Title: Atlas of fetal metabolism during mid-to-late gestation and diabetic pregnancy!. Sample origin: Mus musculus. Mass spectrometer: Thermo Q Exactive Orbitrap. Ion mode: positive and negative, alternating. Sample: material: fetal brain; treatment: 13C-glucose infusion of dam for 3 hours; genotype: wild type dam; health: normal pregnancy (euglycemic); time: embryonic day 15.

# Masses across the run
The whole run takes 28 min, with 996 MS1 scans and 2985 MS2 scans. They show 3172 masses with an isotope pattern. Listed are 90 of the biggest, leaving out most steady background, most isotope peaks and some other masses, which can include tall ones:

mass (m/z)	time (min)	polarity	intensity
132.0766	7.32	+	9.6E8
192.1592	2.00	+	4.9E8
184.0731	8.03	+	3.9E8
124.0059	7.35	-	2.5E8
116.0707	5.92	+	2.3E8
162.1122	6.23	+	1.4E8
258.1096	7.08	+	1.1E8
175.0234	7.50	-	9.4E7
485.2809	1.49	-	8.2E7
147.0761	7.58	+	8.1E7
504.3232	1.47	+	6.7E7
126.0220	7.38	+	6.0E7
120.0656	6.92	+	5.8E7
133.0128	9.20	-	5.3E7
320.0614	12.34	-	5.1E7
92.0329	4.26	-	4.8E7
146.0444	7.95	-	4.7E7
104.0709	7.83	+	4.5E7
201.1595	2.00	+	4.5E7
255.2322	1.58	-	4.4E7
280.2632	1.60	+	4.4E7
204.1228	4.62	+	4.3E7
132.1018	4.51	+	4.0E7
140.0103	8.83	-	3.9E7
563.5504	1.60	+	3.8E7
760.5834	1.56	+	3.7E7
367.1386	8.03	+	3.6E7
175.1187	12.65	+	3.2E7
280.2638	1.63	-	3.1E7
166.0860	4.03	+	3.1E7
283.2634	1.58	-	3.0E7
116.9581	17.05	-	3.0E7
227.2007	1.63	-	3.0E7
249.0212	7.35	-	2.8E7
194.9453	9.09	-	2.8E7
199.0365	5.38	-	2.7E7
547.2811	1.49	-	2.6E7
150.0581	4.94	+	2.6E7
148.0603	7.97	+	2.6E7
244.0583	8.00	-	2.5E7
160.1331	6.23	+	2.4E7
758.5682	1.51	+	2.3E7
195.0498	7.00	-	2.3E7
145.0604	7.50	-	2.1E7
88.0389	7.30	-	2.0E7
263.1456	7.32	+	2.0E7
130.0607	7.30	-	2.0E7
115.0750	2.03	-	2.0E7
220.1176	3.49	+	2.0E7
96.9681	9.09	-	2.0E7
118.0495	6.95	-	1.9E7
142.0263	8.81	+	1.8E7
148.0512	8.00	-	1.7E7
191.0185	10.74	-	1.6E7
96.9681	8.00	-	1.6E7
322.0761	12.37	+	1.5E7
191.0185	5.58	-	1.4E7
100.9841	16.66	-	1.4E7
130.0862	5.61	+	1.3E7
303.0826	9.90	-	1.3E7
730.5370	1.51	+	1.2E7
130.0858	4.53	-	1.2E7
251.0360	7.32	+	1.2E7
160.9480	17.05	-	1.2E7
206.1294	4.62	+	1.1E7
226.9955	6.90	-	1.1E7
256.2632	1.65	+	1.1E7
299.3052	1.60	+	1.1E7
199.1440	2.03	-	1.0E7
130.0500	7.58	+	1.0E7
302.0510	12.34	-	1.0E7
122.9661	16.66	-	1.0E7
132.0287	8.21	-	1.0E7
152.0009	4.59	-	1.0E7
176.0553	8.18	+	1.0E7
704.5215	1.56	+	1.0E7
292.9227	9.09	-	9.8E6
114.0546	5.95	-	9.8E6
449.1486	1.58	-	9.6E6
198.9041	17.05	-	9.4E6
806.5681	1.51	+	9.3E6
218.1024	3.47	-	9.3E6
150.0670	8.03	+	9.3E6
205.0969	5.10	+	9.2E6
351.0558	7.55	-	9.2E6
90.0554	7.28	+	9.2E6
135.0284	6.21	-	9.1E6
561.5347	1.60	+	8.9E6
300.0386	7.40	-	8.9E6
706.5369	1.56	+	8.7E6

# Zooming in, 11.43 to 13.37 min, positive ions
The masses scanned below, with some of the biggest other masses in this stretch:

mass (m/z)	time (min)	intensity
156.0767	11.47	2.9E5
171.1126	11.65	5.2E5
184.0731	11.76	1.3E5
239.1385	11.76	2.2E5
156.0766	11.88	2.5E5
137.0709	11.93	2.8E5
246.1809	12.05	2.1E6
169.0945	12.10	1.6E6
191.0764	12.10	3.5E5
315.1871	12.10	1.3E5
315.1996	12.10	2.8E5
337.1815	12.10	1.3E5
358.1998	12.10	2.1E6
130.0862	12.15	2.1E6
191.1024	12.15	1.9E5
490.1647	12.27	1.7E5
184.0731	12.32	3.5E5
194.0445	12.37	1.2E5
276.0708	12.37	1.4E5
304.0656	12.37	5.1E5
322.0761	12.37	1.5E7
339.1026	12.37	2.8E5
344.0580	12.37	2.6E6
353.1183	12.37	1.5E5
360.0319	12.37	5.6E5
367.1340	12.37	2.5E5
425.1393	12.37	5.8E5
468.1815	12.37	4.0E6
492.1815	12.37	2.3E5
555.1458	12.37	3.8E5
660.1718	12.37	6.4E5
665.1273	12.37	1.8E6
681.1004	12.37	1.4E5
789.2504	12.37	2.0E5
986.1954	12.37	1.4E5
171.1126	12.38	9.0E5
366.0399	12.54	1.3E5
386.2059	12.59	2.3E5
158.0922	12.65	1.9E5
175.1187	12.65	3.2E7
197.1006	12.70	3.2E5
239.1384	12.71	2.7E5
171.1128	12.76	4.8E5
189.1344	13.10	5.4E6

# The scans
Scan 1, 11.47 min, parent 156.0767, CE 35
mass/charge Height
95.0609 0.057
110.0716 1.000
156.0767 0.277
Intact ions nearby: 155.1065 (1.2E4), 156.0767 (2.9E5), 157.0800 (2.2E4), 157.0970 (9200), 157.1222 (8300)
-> Fragments: 110.0716 C5H8N3+, 95.0609 C5H7N2+. histidine, NC(Cc1c[nH]cn1)C(=O)O; C6H9N3O2, [M+H]+. No standard was run. Confidence 0.90. Class: Carboxylic acids and derivatives.
Possible structures for C6H9N3O2 [M+H]+ (probability):
  histidine, NC(Cc1c[nH]cn1)C(=O)O, p=90%
  other, p=10%

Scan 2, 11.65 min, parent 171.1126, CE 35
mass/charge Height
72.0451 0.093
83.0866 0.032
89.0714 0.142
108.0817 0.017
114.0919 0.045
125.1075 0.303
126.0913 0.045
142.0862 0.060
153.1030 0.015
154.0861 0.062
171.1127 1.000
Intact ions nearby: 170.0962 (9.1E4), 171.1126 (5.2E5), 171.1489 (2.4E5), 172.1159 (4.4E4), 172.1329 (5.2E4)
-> Peaks explained: 125.1075 C7H13N2+, 89.0714 C3H9N2O+. Composition C8H15N2O2+; not identified further. Confidence 0.99.
Possible structures for C8H14N2O2 [M+H]+ (probability):
  1,5-diazecane-2,6-dione, O=C1CCCCNC(=O)CCN1, p=10%
  other, p=90%

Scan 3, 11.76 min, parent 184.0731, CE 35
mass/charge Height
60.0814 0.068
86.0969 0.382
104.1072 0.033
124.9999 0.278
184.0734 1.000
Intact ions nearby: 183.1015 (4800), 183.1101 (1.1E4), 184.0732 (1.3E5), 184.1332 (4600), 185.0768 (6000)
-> Fragments: 124.9999 C2H6O4P+, 104.1072 C5H14NO+, 86.0969 C5H12N+, 60.0814 C3H10N+. Phosphocholine, C[N+](C)(C)CCOP(=O)([O-])O; C5H15NO4P, [M]+. No standard was run. Confidence 0.96.
Possible structures for C5H14NO4P [M]+ (probability):
  Phosphocholine, C[N+](C)(C)CCOP(=O)([O-])O, p=96%
  other, p=4%

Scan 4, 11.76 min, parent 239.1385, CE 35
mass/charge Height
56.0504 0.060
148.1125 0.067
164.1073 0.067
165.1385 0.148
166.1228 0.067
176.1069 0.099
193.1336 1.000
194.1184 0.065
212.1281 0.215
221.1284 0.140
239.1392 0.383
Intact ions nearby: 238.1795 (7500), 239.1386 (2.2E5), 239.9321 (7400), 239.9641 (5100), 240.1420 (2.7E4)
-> Composition C12H19N2O3+; not identified further. Confidence 0.98. Class: Carboxylic acids and derivatives.
Possible structures for C12H18N2O3 [M+H]+ (probability):
  O=C(O)C1C2CNCC(C2)C2CCCC(=O)N21, p=4%
  2-amino-6-(2-formyl-5-methylpyrrol-1-yl)hexanoic acid, Cc1ccc(C=O)n1CCCCC(N)C(=O)O (in silico), p=4%
  O=C(O)C1CC2(CN1)CC1(CCCC1)NC2=O, p=3%
  other, p=89%

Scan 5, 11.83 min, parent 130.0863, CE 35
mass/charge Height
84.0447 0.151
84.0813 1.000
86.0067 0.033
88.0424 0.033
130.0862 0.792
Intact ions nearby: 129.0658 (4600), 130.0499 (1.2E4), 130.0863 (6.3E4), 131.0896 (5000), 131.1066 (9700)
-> Fragment formulas: 84.0813 C5H10N+, 84.0447 C4H6NO+. Composition C6H12NO2+; not identified further. Confidence 1.00. Class: Carboxylic acids and derivatives.

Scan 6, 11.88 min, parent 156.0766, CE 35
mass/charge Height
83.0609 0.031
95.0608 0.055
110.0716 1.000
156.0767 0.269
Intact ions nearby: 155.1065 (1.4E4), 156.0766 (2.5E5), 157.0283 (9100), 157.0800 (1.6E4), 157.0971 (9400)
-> Assigned ions: 110.0716 C5H8N3+, 95.0608 C5H7N2+. histidine, NC(Cc1c[nH]cn1)C(=O)O; C6H9N3O2, [M+H]+. No standard was run. Confidence 0.90. Class: Carboxylic acids and derivatives.
Possible structures for C6H9N3O2 [M+H]+ (probability):
  histidine, NC(Cc1c[nH]cn1)C(=O)O, p=90%
  other, p=10%

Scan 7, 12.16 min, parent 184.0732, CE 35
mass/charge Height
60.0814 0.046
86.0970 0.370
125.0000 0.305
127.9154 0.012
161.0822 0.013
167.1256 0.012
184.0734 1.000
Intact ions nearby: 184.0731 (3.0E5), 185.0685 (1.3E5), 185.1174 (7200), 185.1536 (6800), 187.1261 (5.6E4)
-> Peaks explained: 125.0000 C2H6O4P+, 86.0970 C5H12N+, 60.0814 C3H10N+. Phosphocholine, C[N+](C)(C)CCOP(=O)([O-])O; C5H15NO4P, [M]+. No standard was run. Confidence 0.96.
Possible structures for C5H14NO4P [M]+ (probability):
  Phosphocholine, C[N+](C)(C)CCOP(=O)([O-])O, p=96%
  other, p=4%

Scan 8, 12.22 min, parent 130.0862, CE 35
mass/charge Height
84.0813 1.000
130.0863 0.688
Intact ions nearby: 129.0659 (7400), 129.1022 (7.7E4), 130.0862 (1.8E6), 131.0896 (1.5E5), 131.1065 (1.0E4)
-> Ion C6H12NO2+, likely [M+H]+ of C6H11NO2; structure open. Confidence 0.96. Class: Carboxylic acids and derivatives.
Possible structures for C6H11NO2 [M+H]+ (probability):
  Pipecolic acid, O=C(O)C1CCCCN1, p=14%
  other, p=86%

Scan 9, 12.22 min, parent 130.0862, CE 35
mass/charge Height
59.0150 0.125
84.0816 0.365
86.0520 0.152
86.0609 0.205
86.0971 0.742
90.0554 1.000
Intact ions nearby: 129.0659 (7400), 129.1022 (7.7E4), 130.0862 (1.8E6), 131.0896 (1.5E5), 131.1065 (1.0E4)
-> Fragments: 90.0554 C3H8NO2+, 86.0971 C5H12N+. Composition C6H12NO2+; not identified further. Confidence 1.00.
Possible structures for C6H11NO2 [M+H]+ (probability):
  2-(prop-1-en-2-ylamino)propanoic acid, C=C(C)NC(C)C(=O)O, p=23%
  other, p=77%

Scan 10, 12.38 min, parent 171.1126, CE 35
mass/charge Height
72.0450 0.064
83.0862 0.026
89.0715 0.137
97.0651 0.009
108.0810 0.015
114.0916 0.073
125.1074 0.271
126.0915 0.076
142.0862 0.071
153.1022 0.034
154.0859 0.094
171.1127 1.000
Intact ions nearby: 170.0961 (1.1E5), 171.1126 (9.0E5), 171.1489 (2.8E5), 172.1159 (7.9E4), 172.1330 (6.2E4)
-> Peaks explained: 125.1074 C7H13N2+, 89.0715 C3H9N2O+. Composition C8H15N2O2+; not identified further. Confidence 0.99.
Possible structures for C8H14N2O2 [M+H]+ (probability):
  1,5-diazecane-2,6-dione, O=C1CCCCNC(=O)CCN1, p=10%
  other, p=90%

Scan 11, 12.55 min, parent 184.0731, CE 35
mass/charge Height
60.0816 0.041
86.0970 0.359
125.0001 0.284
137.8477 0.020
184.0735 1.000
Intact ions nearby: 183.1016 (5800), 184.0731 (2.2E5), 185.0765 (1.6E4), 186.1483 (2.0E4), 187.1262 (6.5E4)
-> Assigned ions: 125.0001 C2H6O4P+, 86.0970 C5H12N+, 60.0816 C3H10N+. Phosphocholine, C[N+](C)(C)CCOP(=O)([O-])O; C5H15NO4P, [M]+. No standard was run. Confidence 0.96.
Possible structures for C5H14NO4P [M]+ (probability):
  Phosphocholine, C[N+](C)(C)CCOP(=O)([O-])O, p=96%
  other, p=4%

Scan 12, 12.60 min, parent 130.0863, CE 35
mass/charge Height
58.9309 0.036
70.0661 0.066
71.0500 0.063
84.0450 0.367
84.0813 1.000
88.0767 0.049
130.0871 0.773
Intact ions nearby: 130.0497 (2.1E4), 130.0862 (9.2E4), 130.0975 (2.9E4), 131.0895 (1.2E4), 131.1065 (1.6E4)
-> Assigned ions: 84.0813 C5H10N+, 84.0450 C4H6NO+, 71.0500 C4H7O+, 70.0661 C4H8N+. Composition C6H12NO2+; not identified further. Confidence 1.00. Class: Carboxylic acids and derivatives.

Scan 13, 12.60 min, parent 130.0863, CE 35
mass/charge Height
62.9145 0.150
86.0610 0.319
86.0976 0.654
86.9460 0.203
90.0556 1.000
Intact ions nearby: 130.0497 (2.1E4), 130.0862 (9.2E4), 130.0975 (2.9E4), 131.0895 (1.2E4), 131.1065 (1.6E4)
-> Peaks explained: 90.0556 C3H8NO2+, 86.0976 C5H12N+. Composition C6H12NO2+; not identified further. Confidence 1.00.
Possible structures for C6H11NO2 [M+H]+ (probability):
  2-(prop-1-en-2-ylamino)propanoic acid, C=C(C)NC(C)C(=O)O, p=23%
  other, p=77%

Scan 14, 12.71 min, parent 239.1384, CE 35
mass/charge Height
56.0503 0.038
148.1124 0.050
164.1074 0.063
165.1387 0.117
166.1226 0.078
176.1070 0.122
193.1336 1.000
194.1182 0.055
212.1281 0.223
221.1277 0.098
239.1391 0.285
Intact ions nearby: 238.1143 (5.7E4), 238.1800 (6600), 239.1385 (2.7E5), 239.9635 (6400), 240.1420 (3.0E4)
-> Fragment formulas: 212.1281 C11H18NO3+, 193.1336 C11H17N2O+, 176.1070 C11H14NO+. Composition C12H19N2O3+; not identified further. Confidence 0.98. Class: Carboxylic acids and derivatives.
Possible structures for C12H18N2O3 [M+H]+ (probability):
  O=C(O)C1C2CNCC(C2)C2CCCC(=O)N21, p=4%
  2-amino-6-(2-formyl-5-methylpyrrol-1-yl)hexanoic acid, Cc1ccc(C=O)n1CCCCC(N)C(=O)O (in silico), p=4%
  O=C(O)C1CC2(CN1)CC1(CCCC1)NC2=O, p=3%
  other, p=89%

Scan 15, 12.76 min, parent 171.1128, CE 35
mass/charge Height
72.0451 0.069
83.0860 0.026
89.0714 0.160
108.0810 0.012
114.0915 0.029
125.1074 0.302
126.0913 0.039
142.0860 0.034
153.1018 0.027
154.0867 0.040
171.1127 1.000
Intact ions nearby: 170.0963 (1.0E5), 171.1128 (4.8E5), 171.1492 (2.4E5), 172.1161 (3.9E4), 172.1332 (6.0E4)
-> Assigned product ions: 125.1074 C7H13N2+, 89.0714 C3H9N2O+, 72.0451 C3H6NO+. Composition C8H15N2O2+; not identified further. Confidence 0.99.
Possible structures for C8H14N2O2 [M+H]+ (probability):
  1,5-diazecane-2,6-dione, O=C1CCCCNC(=O)CCN1, p=10%
  other, p=90%

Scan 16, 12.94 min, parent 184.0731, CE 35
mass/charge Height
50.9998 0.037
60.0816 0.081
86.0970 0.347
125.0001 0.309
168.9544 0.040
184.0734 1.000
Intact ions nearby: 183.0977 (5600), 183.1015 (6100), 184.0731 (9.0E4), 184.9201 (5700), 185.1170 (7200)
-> Composition C5H15NO4P+; not identified further. Confidence 1.00.

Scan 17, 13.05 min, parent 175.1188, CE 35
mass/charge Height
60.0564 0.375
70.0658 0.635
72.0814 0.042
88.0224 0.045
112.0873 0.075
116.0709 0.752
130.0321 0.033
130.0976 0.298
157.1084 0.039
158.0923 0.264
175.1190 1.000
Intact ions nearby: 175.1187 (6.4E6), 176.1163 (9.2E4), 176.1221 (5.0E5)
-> Fragment formulas: 116.0709 C5H10NO2+, 70.0658 C4H8N+. Level 2: Arginine | C6H14N4O2 | [M+H]+ | N=C(N)NCCCC(N)C(=O)O. (Carboxylic acids and derivatives)

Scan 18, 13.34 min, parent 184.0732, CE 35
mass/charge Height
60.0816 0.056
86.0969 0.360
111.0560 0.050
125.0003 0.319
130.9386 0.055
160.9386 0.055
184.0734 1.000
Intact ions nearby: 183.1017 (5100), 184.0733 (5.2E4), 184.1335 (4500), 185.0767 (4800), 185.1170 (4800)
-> Assigned ions: 125.0003 C2H6O4P+, 86.0969 C5H12N+, 60.0816 C3H10N+. Phosphocholine, C[N+](C)(C)CCOP(=O)([O-])O; C5H15NO4P, [M]+. No standard was run. Confidence 0.94.
Possible structures for C5H14NO4P [M]+ (probability):
  Phosphocholine, C[N+](C)(C)CCOP(=O)([O-])O, p=94%
  other, p=6%

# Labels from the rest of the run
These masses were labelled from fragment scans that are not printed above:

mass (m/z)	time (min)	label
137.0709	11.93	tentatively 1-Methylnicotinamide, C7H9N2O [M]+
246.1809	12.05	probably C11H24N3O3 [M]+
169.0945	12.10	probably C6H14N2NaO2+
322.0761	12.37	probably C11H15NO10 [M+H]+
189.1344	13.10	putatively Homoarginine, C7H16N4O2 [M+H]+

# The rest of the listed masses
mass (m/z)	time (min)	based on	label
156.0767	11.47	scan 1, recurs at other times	histidine, C6H9N3O2 [M+H]+ (perhaps background, or a peak's tail)
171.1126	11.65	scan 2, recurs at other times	C8H15N2O2+ (perhaps background, or a peak's tail)
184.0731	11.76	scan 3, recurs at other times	Phosphocholine, C5H15NO4P [M]+ (perhaps background, or a peak's tail)
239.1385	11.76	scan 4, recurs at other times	C12H19N2O3+ (perhaps background, or a peak's tail)
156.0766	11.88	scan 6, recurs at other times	histidine, C6H9N3O2 [M+H]+ (perhaps background, or a peak's tail)
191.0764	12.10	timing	probably [M+2Na-H]+ of the molecule that gives 169.0945 (C6H14N2O2)
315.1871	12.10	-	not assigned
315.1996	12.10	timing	probably [2M+Na]+ of the molecule that gives 169.0945 (C6H14N2O2)
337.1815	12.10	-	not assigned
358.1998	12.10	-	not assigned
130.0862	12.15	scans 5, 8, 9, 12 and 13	probably C6H11NO2 [M+H]+
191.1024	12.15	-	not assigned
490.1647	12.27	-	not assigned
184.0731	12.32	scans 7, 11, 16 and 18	Phosphocholine, C5H15NO4P [M]+
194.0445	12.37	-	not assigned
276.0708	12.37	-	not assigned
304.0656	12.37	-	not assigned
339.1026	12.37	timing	probably [M+NH4]+ of the molecule that gives 322.0761 (C11H15NO10)
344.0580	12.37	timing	probably [M+Na]+ of the molecule that gives 322.0761 (C11H15NO10)
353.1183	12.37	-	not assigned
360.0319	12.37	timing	probably [M+K]+ of the molecule that gives 322.0761 (C11H15NO10)
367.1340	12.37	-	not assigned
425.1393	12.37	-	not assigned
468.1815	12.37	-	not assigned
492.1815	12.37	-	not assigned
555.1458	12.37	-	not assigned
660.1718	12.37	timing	probably [2M+NH4]+ of the molecule that gives 322.0761 (C11H15NO10)
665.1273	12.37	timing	probably [2M+Na]+ of the molecule that gives 322.0761 (C11H15NO10)
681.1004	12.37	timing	probably [2M+K]+ of the molecule that gives 322.0761 (C11H15NO10)
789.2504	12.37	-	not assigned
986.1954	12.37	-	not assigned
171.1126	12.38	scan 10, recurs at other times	C8H15N2O2+ (perhaps background, or a peak's tail)
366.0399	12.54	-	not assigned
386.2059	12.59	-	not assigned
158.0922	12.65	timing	probably [M+H-NH3]+ of the molecule that gives 175.1187 (putatively Arginine)
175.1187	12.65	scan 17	putatively Arginine, C6H14N4O2 [M+H]+
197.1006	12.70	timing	probably [M+Na]+ of the molecule that gives 175.1187 (putatively Arginine)
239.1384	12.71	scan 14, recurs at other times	C12H19N2O3+ (perhaps background, or a peak's tail)
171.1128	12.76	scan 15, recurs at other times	C8H15N2O2+ (perhaps background, or a peak's tail)

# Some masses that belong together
- At 12.10 min, 3 masses probably come from one molecule, C6H14N2O2: 169.0945 [M+Na]+, 191.0764 [M+2Na-H]+ and 315.1996 [2M+Na]+.
- At 12.37 min, 7 masses probably come from one molecule, C11H15NO10: 322.0761 [M+H]+, 344.0580 [M+Na]+, 339.1026 [M+NH4]+, 360.0319 [M+K]+, 665.1273 [2M+Na]+, 660.1718 [2M+NH4]+ and 681.1004 [2M+K]+.
- At 12.65 min, 3 masses probably come from one molecule, putatively Arginine (C6H14N4O2): 175.1187 [M+H]+, 197.1006 [M+Na]+ and 158.0922 [M+H-NH3]+.